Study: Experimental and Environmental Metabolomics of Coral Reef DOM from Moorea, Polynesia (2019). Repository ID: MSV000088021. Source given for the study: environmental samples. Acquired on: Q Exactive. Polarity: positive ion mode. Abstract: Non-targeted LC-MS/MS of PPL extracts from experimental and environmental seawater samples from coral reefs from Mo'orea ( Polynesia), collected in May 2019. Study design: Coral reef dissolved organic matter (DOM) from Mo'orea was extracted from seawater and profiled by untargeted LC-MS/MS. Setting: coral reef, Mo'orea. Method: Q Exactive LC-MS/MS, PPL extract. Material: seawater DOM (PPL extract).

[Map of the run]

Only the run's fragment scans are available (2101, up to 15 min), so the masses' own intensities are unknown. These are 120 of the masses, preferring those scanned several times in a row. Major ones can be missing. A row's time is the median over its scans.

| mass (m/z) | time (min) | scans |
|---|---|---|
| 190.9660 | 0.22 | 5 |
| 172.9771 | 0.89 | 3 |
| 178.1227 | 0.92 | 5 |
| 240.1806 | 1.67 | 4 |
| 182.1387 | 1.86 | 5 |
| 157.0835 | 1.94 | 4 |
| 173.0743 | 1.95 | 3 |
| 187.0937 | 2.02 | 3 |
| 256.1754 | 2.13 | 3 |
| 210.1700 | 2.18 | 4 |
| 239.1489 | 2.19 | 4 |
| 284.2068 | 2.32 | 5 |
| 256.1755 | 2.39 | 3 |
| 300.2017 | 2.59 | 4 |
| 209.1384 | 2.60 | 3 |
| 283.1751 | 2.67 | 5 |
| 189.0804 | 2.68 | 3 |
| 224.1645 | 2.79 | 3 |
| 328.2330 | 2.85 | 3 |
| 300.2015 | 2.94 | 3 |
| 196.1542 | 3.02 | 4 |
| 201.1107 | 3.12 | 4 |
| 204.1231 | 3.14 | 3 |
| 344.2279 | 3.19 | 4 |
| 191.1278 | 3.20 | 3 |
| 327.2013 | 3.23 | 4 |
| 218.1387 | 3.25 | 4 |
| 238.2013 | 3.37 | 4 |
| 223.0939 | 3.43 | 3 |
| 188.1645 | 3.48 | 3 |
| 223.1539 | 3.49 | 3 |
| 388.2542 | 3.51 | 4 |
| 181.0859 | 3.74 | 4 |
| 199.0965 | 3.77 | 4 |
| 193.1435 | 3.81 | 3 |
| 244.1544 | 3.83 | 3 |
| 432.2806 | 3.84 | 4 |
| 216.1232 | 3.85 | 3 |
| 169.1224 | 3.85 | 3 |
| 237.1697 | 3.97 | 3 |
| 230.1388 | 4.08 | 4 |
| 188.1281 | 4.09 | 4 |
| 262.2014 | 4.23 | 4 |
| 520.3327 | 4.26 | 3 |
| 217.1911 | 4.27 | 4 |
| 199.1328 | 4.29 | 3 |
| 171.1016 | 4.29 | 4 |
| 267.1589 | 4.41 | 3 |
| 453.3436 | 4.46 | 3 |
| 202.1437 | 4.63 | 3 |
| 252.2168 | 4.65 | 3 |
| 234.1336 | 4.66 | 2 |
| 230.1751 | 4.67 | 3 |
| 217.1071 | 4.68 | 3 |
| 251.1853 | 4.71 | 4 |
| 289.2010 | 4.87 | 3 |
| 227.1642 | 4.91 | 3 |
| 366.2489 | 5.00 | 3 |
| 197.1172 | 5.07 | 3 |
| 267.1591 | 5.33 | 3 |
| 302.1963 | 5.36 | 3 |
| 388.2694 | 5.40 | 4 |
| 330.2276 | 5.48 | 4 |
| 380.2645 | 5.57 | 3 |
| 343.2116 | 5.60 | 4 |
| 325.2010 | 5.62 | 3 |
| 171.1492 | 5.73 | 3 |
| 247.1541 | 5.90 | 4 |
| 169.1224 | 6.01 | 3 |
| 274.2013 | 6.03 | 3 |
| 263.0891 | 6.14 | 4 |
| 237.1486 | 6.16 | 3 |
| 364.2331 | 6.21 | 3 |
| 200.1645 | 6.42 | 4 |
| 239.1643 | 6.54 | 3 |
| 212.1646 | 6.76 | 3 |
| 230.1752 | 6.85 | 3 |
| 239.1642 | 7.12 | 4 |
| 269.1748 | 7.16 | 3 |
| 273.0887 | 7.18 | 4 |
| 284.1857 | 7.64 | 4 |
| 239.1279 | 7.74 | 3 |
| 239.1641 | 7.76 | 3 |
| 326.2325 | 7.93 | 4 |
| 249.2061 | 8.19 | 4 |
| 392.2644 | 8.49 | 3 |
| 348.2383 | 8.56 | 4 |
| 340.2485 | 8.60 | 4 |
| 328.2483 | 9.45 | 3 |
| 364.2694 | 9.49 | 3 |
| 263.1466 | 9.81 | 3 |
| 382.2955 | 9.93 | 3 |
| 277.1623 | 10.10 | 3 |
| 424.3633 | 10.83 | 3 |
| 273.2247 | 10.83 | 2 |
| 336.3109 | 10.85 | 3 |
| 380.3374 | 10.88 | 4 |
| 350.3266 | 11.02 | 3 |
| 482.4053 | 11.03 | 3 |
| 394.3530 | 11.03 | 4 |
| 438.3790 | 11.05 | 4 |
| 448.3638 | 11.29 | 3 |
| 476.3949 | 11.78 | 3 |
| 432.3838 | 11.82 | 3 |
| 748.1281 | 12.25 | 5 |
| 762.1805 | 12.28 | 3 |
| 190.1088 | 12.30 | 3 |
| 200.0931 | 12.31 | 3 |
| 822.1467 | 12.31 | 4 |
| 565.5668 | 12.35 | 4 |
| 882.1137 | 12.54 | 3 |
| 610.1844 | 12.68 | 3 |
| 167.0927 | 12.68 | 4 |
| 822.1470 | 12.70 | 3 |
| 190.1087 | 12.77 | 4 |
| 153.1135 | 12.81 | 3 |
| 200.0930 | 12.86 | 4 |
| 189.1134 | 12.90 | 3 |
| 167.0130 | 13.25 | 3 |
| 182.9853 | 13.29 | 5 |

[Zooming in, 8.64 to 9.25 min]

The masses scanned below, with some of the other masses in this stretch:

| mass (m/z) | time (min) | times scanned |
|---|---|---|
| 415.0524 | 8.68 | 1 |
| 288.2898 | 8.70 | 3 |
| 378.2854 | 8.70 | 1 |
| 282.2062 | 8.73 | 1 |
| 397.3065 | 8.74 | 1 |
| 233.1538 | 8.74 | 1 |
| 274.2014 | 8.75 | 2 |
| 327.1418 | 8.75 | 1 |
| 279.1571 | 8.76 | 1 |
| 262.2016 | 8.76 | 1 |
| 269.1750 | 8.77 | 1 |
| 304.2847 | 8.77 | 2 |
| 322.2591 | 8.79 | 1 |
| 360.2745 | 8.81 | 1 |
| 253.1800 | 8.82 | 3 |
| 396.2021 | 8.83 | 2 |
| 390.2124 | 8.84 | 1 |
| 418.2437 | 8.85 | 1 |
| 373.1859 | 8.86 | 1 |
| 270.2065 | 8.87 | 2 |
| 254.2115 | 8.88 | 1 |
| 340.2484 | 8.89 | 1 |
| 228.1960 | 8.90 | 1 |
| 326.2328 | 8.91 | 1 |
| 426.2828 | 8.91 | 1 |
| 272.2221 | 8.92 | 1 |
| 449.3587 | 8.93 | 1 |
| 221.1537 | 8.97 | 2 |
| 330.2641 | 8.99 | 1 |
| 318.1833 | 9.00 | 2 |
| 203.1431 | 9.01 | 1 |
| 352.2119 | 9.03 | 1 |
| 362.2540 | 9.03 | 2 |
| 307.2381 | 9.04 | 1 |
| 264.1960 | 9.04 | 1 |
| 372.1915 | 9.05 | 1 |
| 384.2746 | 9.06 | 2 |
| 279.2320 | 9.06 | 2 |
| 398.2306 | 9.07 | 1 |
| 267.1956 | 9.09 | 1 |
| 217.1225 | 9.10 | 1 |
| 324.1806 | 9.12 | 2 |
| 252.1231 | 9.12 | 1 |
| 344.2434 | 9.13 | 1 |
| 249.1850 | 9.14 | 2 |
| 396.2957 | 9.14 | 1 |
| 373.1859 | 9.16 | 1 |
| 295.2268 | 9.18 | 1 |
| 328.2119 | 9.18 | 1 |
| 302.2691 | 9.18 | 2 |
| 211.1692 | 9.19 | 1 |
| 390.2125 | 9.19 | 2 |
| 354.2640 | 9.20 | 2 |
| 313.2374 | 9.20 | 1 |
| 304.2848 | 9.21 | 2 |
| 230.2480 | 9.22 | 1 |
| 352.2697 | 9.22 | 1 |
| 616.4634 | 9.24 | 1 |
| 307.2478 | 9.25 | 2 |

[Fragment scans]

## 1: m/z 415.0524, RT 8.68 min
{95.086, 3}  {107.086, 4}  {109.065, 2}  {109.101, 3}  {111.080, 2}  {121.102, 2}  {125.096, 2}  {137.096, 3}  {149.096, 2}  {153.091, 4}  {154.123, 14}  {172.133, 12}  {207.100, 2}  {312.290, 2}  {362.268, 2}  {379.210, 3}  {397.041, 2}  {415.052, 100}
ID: Neutral losses: H2O to 397.041. Low-mass fragments fit 172.133 C9H18NO2+, 154.123 C9H16NO+, 149.096 C10H13O+, 137.096 C9H13O+, 125.096 C8H13O+, 111.080 C7H11O+, 109.101 C8H13+, 109.065 C7H9O+, 107.086 C8H11+, 95.086 C7H11+.

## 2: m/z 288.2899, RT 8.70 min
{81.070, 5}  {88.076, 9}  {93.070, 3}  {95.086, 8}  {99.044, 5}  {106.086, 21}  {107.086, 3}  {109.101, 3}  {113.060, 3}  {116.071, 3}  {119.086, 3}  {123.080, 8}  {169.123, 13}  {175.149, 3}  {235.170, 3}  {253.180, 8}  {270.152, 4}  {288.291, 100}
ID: Best ion formula, uncertain: C17H38NO2+. Estimated probability 0.85.
Annotated peaks: 288.291: precursor; 109.101: C8H13+; 107.086: C8H11+; 106.086: C4H12NO2+; 95.086: C7H11+; 93.070: C7H9+; 88.076: C4H10NO+; 81.070: C6H9+

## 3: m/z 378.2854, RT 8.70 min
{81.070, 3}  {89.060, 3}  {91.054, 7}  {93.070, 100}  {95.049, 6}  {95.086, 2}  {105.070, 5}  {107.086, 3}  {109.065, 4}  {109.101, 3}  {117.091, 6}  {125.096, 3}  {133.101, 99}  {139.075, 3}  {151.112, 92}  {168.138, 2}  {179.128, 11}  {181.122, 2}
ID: Best ion formula, uncertain: C19H40NO6+. Estimated probability 0.58.
Annotated peaks: 179.128: C8H19O4+; 151.112: C10H15O+; 133.101: C10H13+; 117.091: C6H13O2+; 105.070: C8H9+; 95.049: C6H7O+; 93.070: C7H9+; 91.054: C7H7+

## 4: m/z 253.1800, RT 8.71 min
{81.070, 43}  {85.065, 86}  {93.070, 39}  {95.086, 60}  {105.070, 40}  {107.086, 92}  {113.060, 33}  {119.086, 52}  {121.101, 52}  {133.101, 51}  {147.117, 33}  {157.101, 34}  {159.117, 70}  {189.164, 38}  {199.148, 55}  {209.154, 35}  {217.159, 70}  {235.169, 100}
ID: Ion formula C15H25O3+; adduct and structure open. Estimated probability 1.00.
Annotated peaks: 235.169: C15H23O2+ (loss of H2O); 217.159: C15H21O+ (loss of 2 H2O); 209.154: C13H21O2+ (loss of C2H4O); 199.148: C15H19+ (loss of 3 H2O); 189.164: C14H21+ (loss of CH2O2 + H2O); 159.117: C12H15+; 157.101: C12H13+; 147.117: C11H15+; 133.101: C10H13+; 119.086: C9H11+; 113.060: C6H9O2+; 107.086: C8H11+; 105.070: C8H9+; 95.086: C7H11+; 93.070: C7H9+; 85.065: C5H9O+; 81.070: C6H9+

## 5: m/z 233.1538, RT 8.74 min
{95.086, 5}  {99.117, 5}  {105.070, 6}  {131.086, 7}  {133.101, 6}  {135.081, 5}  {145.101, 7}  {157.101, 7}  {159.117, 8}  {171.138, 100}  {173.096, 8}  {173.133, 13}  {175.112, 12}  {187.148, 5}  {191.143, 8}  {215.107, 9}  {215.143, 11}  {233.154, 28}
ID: Ion formula C15H21O2+; adduct and structure open.

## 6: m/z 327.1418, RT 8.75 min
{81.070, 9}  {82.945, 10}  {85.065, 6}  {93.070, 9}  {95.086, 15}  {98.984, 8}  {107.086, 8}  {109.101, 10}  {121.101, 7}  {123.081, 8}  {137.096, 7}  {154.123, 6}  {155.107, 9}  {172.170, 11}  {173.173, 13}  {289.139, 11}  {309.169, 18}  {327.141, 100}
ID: Ion formula C14H24NaO7+; adduct and structure open. This ion alone may not settle the call. Estimated probability 0.91.
Annotated peaks: 327.141: precursor; 155.107: C9H15O2+; 137.096: C9H13O+; 123.081: C8H11O+; 109.101: C8H13+; 107.086: C8H11+; 95.086: C7H11+; 93.070: C7H9+; 85.065: C5H9O+; 81.070: C6H9+

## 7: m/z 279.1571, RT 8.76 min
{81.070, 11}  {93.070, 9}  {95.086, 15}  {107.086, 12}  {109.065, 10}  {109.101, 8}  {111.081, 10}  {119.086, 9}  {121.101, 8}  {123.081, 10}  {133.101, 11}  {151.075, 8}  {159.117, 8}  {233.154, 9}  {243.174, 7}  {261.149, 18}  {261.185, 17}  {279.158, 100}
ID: Best ion formula, uncertain: C14H24NaO4+. Estimated probability 0.74.
Annotated peaks: 279.158: precursor; 159.117: C12H15+; 151.075: C9H11O2+; 133.101: C10H13+; 123.081: C8H11O+; 119.086: C9H11+; 111.081: C7H11O+; 109.101: C8H13+; 109.065: C7H9O+; 107.086: C8H11+; 95.086: C7H11+; 93.070: C7H9+; 81.070: C6H9+

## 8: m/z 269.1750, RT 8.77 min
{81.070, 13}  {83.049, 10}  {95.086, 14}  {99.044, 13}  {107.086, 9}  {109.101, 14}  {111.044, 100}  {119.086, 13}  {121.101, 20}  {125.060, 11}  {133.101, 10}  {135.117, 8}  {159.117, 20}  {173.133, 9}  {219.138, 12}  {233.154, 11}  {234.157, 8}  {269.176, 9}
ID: Ion formula C15H25O4+; adduct and structure open. Estimated probability 1.00.
Annotated peaks: 269.176: precursor; 233.154: C15H21O2+ (loss of 2 H2O); 219.138: C14H19O2+; 173.133: C13H17+; 159.117: C12H15+; 135.117: C10H15+; 133.101: C10H13+; 125.060: C7H9O2+; 119.086: C9H11+; 111.044: C6H7O2+; 109.101: C8H13+; 107.086: C8H11+; 99.044: C5H7O2+; 95.086: C7H11+; 83.049: C5H7O+; 81.070: C6H9+

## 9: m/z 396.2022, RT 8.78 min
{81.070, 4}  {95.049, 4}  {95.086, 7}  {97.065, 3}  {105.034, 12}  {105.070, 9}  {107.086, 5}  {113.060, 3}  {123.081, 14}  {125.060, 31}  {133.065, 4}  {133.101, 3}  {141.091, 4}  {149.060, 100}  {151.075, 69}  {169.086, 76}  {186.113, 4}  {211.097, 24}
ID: C20H30NO7+; most likely C20H26O7 as [M+NH4]+. No structure assigned. Estimated probability 0.99.
Annotated peaks: 211.097: C11H15O4+; 186.113: C9H16NO3+; 169.086: C9H13O3+; 151.075: C9H11O2+; 149.060: C9H9O2+; 133.065: C9H9O+; 125.060: C7H9O2+; 123.081: C8H11O+; 107.086: C8H11+; 105.070: C8H9+; 105.034: C7H5O+; 95.086: C7H11+

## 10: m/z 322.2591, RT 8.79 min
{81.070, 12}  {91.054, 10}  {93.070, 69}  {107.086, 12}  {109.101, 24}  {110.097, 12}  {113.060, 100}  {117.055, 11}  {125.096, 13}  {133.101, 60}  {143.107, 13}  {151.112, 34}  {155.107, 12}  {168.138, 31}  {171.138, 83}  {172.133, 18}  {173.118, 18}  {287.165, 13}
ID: Tentative formulas, best first: C16H36NO5+, score 0.79. Assuming C16H36NO5+: assigned ions: 173.118 C9H17O3+, 172.133 C9H18NO2+, 171.138 C10H19O2+, 168.138 C10H18NO+, 155.107 C9H15O2+, 151.112 C10H15O+, 143.107 C8H15O2+, 133.101 C10H13+, 125.096 C8H13O+, 117.055 C5H9O3+, 113.060 C6H9O2+, 109.101 C8H13+, 107.086 C8H11+, 93.070 C7H9+, 91.054 C7H7+, 81.070 C6H9+.

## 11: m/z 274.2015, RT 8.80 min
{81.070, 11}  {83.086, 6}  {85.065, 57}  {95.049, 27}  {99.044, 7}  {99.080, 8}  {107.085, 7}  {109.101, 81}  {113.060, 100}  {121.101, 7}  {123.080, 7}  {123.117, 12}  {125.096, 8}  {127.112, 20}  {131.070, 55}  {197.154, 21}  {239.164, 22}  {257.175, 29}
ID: Ion formula C14H28NO4+; adduct and structure open. Estimated probability 1.00.
Annotated peaks: 257.175: C14H25O4+ (loss of NH3); 239.164: C14H23O3+ (loss of H2O + NH3); 197.154: C12H21O2+ (loss of C2H7NO2); 131.070: C6H11O3+; 127.112: C8H15O+; 125.096: C8H13O+; 123.117: C9H15+; 123.080: C8H11O+; 113.060: C6H9O2+; 109.101: C8H13+; 107.085: C8H11+; 99.080: C6H11O+; 99.044: C5H7O2+; 95.049: C6H7O+; 85.065: C5H9O+; 83.086: C6H11+; 81.070: C6H9+

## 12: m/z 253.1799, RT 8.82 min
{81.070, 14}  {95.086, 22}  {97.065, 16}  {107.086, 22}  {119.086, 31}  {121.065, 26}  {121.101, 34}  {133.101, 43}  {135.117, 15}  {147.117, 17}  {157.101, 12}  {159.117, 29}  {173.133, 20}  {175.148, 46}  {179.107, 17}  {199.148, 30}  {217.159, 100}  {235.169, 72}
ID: Ion formula C15H25O3+; adduct and structure open. Estimated probability 1.00.
Annotated peaks: 235.169: C15H23O2+ (loss of H2O); 217.159: C15H21O+ (loss of 2 H2O); 199.148: C15H19+ (loss of 3 H2O); 179.107: C11H15O2+ (loss of C4H10O); 175.148: C13H19+ (loss of C2H6O3); 173.133: C13H17+; 159.117: C12H15+; 157.101: C12H13+; 147.117: C11H15+; 135.117: C10H15+; 133.101: C10H13+; 121.065: C8H9O+; 119.086: C9H11+; 107.086: C8H11+; 97.065: C6H9O+; 95.086: C7H11+; 81.070: C6H9+

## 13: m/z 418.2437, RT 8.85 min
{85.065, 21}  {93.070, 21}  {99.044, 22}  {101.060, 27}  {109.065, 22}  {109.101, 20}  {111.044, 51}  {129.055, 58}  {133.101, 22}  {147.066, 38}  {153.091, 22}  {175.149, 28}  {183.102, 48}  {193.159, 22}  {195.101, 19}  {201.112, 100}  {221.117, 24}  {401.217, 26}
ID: Best ion formula, uncertain: C20H36NO8+. Estimated probability 0.88.
Annotated peaks: 401.217: C20H33O8+ (loss of NH3); 221.117: C13H17O3+; 201.112: C10H17O4+; 195.101: C11H15O3+; 193.159: C13H21O+; 183.102: C10H15O3+; 175.149: C13H19+; 153.091: C9H13O2+; 147.066: C6H11O4+; 133.101: C10H13+; 129.055: C6H9O3+; 111.044: C6H7O2+; 109.101: C8H13+; 109.065: C7H9O+; 101.060: C5H9O2+; 99.044: C5H7O2+; 93.070: C7H9+; 85.065: C5H9O+

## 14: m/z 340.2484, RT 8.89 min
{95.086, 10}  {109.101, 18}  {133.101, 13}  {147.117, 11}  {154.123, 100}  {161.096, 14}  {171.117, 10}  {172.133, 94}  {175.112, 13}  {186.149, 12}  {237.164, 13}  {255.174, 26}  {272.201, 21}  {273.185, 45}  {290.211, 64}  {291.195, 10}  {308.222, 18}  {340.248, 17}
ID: Ion formula C19H34NO4+; adduct and structure open. Estimated probability 0.98.
Annotated peaks: 340.248: precursor; 308.222: C18H30NO3+ (loss of CH4O); 291.195: C18H27O3+; 290.211: C18H28NO2+; 273.185: C18H25O2+; 272.201: C18H26NO+; 255.174: C18H23O+; 237.164: C18H21+; 186.149: C10H20NO2+; 175.112: C12H15O+; 172.133: C9H18NO2+; 171.117: C13H15+; 161.096: C11H13O+; 154.123: C9H16NO+; 147.117: C11H15+; 133.101: C10H13+; 109.101: C8H13+; 95.086: C7H11+

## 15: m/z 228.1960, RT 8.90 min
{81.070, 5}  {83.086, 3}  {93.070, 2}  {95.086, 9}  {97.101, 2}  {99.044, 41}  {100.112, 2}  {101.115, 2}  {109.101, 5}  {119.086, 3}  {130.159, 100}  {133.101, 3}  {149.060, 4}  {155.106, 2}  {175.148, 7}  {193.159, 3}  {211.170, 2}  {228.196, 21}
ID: C13H26NO2+; most likely C13H25NO2 as [M+H]+. No structure assigned. Estimated probability 0.87.
Ranked candidates for C13H25NO2 [M+H]+: 35% N-octyl-4-oxopentanamide, CCCCCCCCNC(=O)CCC(C)=O; 65% something else
Annotated peaks: 228.196: precursor; 175.148: C13H19+ (loss of 2 H2O + NH3); 130.159: C8H20N+ (loss of C5H6O2); 109.101: C8H13+; 99.044: C5H7O2+; 95.086: C7H11+; 81.070: C6H9+

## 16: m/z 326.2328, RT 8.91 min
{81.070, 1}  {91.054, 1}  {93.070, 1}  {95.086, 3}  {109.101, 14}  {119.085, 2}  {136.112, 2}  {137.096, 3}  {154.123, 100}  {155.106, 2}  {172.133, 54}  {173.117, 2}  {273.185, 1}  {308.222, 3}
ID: Ion formula C18H32NO4+; adduct and structure open. Estimated probability 1.00.
Annotated peaks: 172.133: C9H18NO2+; 154.123: C9H16NO+; 109.101: C8H13+

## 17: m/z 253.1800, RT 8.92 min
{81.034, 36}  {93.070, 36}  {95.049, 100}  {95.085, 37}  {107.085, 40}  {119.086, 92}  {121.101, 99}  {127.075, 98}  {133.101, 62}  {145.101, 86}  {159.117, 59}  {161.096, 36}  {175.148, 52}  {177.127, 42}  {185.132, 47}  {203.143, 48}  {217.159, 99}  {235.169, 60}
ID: Ion formula C15H25O3+; adduct and structure open. Estimated probability 1.00.
Annotated peaks: 235.169: C15H23O2+ (loss of H2O); 217.159: C15H21O+ (loss of 2 H2O); 203.143: C14H19O+; 185.132: C14H17+; 177.127: C12H17O+ (loss of C3H8O2); 175.148: C13H19+ (loss of C2H6O3); 159.117: C12H15+; 133.101: C10H13+; 127.075: C7H11O2+; 119.086: C9H11+; 107.085: C8H11+; 95.085: C7H11+; 95.049: C6H7O+; 93.070: C7H9+; 81.034: C5H5O+

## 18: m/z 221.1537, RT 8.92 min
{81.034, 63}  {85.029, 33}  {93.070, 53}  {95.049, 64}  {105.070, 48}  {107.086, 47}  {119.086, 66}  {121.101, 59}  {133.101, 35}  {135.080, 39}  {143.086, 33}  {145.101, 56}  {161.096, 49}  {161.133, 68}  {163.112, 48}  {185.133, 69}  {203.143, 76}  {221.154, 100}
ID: Ion formula C14H21O2+; adduct and structure open. Estimated probability 1.00.
Annotated peaks: 221.154: precursor; 203.143: C14H19O+ (loss of H2O); 185.133: C14H17+ (loss of 2 H2O); 163.112: C11H15O+ (loss of C3H6O); 161.133: C12H17+ (loss of C2H4O2); 161.096: C11H13O+ (loss of C3H8O); 145.101: C11H13+ (loss of C3H8O2); 143.086: C11H11+; 135.080: C9H11O+ (loss of C5H10O); 133.101: C10H13+ (loss of C4H8O2); 119.086: C9H11+; 107.086: C8H11+; 105.070: C8H9+; 95.049: C6H7O+; 93.070: C7H9+; 85.029: C4H5O2+; 81.034: C5H5O+

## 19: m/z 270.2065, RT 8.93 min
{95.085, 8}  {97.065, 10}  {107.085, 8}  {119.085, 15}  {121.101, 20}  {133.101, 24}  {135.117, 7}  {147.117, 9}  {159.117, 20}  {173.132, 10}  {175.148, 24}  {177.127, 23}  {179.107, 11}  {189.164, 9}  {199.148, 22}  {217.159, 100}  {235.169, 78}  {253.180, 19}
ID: C15H28NO3+; most likely C15H24O3 as [M+NH4]+. No structure assigned. Estimated probability 1.00.
Annotated peaks: 253.180: C15H25O3+ (loss of NH3); 235.169: C15H23O2+ (loss of H2O + NH3); 217.159: C15H21O+ (loss of 2 H2O + NH3); 199.148: C15H19+; 189.164: C14H21+; 177.127: C12H17O+; 175.148: C13H19+; 173.132: C13H17+; 159.117: C12H15+; 147.117: C11H15+; 135.117: C10H15+; 133.101: C10H13+; 119.085: C9H11+; 107.085: C8H11+; 97.065: C6H9O+; 95.085: C7H11+

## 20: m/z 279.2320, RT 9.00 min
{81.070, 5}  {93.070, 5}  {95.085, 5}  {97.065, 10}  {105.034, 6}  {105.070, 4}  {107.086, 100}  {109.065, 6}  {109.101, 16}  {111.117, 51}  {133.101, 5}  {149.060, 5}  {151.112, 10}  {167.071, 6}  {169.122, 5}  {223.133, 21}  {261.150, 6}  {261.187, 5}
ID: Ion formula C18H31O2+; adduct and structure open. Estimated probability 0.99.
Annotated peaks: 169.122: C10H17O2+; 151.112: C10H15O+; 133.101: C10H13+; 111.117: C8H15+; 109.101: C8H13+; 109.065: C7H9O+; 107.086: C8H11+; 105.070: C8H9+; 105.034: C7H5O+; 97.065: C6H9O+; 95.085: C7H11+; 93.070: C7H9+; 81.070: C6H9+

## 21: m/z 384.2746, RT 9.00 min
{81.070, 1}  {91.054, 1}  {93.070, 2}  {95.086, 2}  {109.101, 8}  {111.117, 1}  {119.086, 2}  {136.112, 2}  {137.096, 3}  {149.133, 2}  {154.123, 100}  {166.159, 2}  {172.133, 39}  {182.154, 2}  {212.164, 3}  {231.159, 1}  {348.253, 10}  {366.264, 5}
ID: C21H38NO5+; most likely C21H37NO5 as [M+H]+. No structure assigned. Estimated probability 0.98. Class: Fatty Acyls.
Ranked candidates for C21H37NO5 [M+H]+: 19% O=C(O)CCCCCCCCCCC(=O)NCC1(CC(=O)O)CCCCC1 (in silico); 81% something else
Annotated peaks: 366.264: C21H36NO4+ (loss of H2O); 348.253: C21H34NO3+ (loss of 2 H2O); 172.133: C9H18NO2+; 154.123: C9H16NO+; 109.101: C8H13+

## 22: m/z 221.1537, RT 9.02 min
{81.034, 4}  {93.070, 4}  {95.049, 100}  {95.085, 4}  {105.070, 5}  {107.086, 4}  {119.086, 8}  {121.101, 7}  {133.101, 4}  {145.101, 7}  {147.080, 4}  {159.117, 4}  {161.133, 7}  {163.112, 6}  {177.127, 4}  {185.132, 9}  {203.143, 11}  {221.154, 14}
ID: Ion formula C14H21O2+; adduct and structure open. Estimated probability 1.00.
Annotated peaks: 221.154: precursor; 203.143: C14H19O+ (loss of H2O); 185.132: C14H17+ (loss of 2 H2O); 177.127: C12H17O+ (loss of C2H4O); 163.112: C11H15O+ (loss of C3H6O); 161.133: C12H17+ (loss of C2H4O2); 159.117: C12H15+ (loss of C2H6O2); 145.101: C11H13+ (loss of C3H8O2); 119.086: C9H11+; 105.070: C8H9+; 95.049: C6H7O+; 81.034: C5H5O+

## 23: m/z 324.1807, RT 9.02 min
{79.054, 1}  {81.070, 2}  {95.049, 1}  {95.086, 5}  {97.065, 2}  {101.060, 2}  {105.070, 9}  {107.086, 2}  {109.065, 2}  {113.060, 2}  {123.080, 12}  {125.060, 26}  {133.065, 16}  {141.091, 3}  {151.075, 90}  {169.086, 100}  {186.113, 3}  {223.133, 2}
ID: Ion formula C17H26NO5+; adduct and structure open. Estimated probability 1.00.
Annotated peaks: 169.086: C9H13O3+; 151.075: C9H11O2+; 133.065: C9H9O+; 125.060: C7H9O2+; 123.080: C8H11O+; 105.070: C8H9+; 95.086: C7H11+

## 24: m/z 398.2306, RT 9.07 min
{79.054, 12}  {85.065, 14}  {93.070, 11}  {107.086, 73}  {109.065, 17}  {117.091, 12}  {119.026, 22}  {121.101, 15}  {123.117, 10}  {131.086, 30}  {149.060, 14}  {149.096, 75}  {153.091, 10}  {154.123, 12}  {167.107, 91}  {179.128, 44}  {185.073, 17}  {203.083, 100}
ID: A weak lead: LPE 12:0, C17H36NO7P, [M+H]+. A better scan would help confirm this. Estimated probability 0.63.
Annotated peaks: 203.083: C9H16O3P+; 179.128: C8H19O4+; 167.107: C10H15O2+; 154.123: C9H16NO+; 153.091: C9H13O2+; 149.096: C10H13O+; 149.060: C9H9O2+; 131.086: C10H11+; 123.117: C9H15+; 117.091: C6H13O2+; 109.065: C7H9O+; 107.086: C8H11+; 93.070: C7H9+; 85.065: C5H9O+; 79.054: C6H7+

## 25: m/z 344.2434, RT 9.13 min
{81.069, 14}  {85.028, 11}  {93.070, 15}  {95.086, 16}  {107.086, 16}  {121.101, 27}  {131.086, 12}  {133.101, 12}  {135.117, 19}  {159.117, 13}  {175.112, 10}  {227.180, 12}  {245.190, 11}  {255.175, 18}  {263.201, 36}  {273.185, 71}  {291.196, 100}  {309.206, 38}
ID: C18H34NO5+; most likely C18H30O5 as [M+NH4]+. No structure assigned. Estimated probability 0.97.
Annotated peaks: 309.206: C18H29O4+ (loss of H2O + NH3); 291.196: C18H27O3+ (loss of 2 H2O + NH3); 273.185: C18H25O2+; 263.201: C17H27O2+; 255.175: C18H23O+; 245.190: C17H25O+; 227.180: C17H23+; 175.112: C12H15O+; 159.117: C12H15+; 135.117: C10H15+; 133.101: C10H13+; 131.086: C10H11+; 107.086: C8H11+; 95.086: C7H11+; 93.070: C7H9+; 85.028: C4H5O2+; 81.069: C6H9+

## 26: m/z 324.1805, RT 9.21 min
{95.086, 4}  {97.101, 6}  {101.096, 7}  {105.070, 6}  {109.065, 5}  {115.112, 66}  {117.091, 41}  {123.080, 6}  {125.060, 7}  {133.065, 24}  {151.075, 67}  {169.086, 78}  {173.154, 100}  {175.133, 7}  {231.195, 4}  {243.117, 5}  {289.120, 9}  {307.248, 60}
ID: C17H26NO5+; most likely C17H22O5 as [M+NH4]+. No structure assigned. Estimated probability 0.91.
Annotated peaks: 175.133: C9H19O3+; 173.154: C10H21O2+; 169.086: C9H13O3+; 151.075: C9H11O2+; 133.065: C9H9O+; 125.060: C7H9O2+; 123.080: C8H11O+; 117.091: C6H13O2+; 115.112: C7H15O+; 109.065: C7H9O+; 105.070: C8H9+; 101.096: C6H13O+; 97.101: C7H13+; 95.086: C7H11+

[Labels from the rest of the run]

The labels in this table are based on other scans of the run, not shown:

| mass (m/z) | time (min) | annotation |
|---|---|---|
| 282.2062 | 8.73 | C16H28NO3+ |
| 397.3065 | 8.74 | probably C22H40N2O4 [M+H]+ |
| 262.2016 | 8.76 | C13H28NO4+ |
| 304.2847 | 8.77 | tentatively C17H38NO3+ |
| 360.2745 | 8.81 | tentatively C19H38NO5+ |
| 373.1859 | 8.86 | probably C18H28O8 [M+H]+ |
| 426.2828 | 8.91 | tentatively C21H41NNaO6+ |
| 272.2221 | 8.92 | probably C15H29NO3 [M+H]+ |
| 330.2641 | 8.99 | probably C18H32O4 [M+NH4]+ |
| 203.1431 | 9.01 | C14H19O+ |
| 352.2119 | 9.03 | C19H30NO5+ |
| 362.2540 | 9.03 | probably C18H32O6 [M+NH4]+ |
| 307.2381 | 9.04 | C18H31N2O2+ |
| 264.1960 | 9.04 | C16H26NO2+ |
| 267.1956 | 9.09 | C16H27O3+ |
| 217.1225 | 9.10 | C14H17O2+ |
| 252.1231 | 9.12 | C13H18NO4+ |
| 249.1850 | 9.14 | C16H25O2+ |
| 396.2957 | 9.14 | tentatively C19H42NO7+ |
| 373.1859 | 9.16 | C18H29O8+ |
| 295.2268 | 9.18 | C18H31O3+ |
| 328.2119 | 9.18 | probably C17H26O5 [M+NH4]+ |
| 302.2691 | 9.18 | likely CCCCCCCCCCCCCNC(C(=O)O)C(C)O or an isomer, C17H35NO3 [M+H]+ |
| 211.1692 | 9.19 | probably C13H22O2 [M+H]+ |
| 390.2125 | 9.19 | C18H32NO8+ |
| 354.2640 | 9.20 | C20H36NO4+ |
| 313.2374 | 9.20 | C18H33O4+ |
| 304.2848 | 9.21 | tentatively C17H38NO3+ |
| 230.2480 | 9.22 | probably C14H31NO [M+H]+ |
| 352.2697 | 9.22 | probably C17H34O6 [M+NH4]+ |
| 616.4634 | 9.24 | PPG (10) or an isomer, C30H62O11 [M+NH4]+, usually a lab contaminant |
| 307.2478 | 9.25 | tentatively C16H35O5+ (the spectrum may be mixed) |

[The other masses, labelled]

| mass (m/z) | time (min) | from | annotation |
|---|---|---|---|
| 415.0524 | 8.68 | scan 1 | unassigned |
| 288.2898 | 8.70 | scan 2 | tentatively C17H38NO2+ |
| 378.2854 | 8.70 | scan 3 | tentatively C19H40NO6+ |
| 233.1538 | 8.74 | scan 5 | probably C15H21O2+ |
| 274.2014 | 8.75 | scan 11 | C14H28NO4+ |
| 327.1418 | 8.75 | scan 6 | probably C14H24NaO7+ |
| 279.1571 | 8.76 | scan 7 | tentatively C14H24NaO4+ |
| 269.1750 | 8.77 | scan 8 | C15H25O4+ |
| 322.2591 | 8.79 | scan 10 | unassigned |
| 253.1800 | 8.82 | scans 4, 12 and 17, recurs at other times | C15H25O3+ (perhaps background, or a peak's tail) |
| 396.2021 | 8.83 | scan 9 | probably C20H26O7 [M+NH4]+ |
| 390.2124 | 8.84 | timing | probably [M+NH4]+ of the molecule that gives 373.1859 (C18H28O8) |
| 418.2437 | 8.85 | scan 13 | tentatively C20H36NO8+ |
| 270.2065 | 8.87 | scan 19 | probably C15H24O3 [M+NH4]+ |
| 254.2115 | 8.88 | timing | probably [M+H-H2O]+ of the molecule that gives 272.2221 (C15H29NO3) |
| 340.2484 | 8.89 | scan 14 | C19H34NO4+ |
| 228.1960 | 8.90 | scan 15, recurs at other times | probably C13H25NO2 [M+H]+ (perhaps background, or a peak's tail) |
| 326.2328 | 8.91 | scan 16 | C18H32NO4+ |
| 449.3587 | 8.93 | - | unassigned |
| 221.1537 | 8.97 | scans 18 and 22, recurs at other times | C14H21O2+ (perhaps background, or a peak's tail) |
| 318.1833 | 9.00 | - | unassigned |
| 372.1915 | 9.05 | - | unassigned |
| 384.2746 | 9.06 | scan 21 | probably C21H37NO5 [M+H]+ |
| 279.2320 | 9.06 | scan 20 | C18H31O2+ |
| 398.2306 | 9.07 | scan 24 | tentatively LPE 12:0, C17H36NO7P [M+H]+, often an added standard |
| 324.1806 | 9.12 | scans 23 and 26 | probably C17H22O5 [M+NH4]+ |
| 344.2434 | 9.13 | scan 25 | probably C18H30O5 [M+NH4]+ |

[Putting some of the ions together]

- At 8.86 min, 2 masses probably come from one molecule, C18H28O8: 373.1859 [M+H]+ and 390.2124 [M+NH4]+.
- At 8.92 min, 2 masses probably come from one molecule, C15H29NO3: 272.2221 [M+H]+ and 254.2115 [M+H-H2O]+.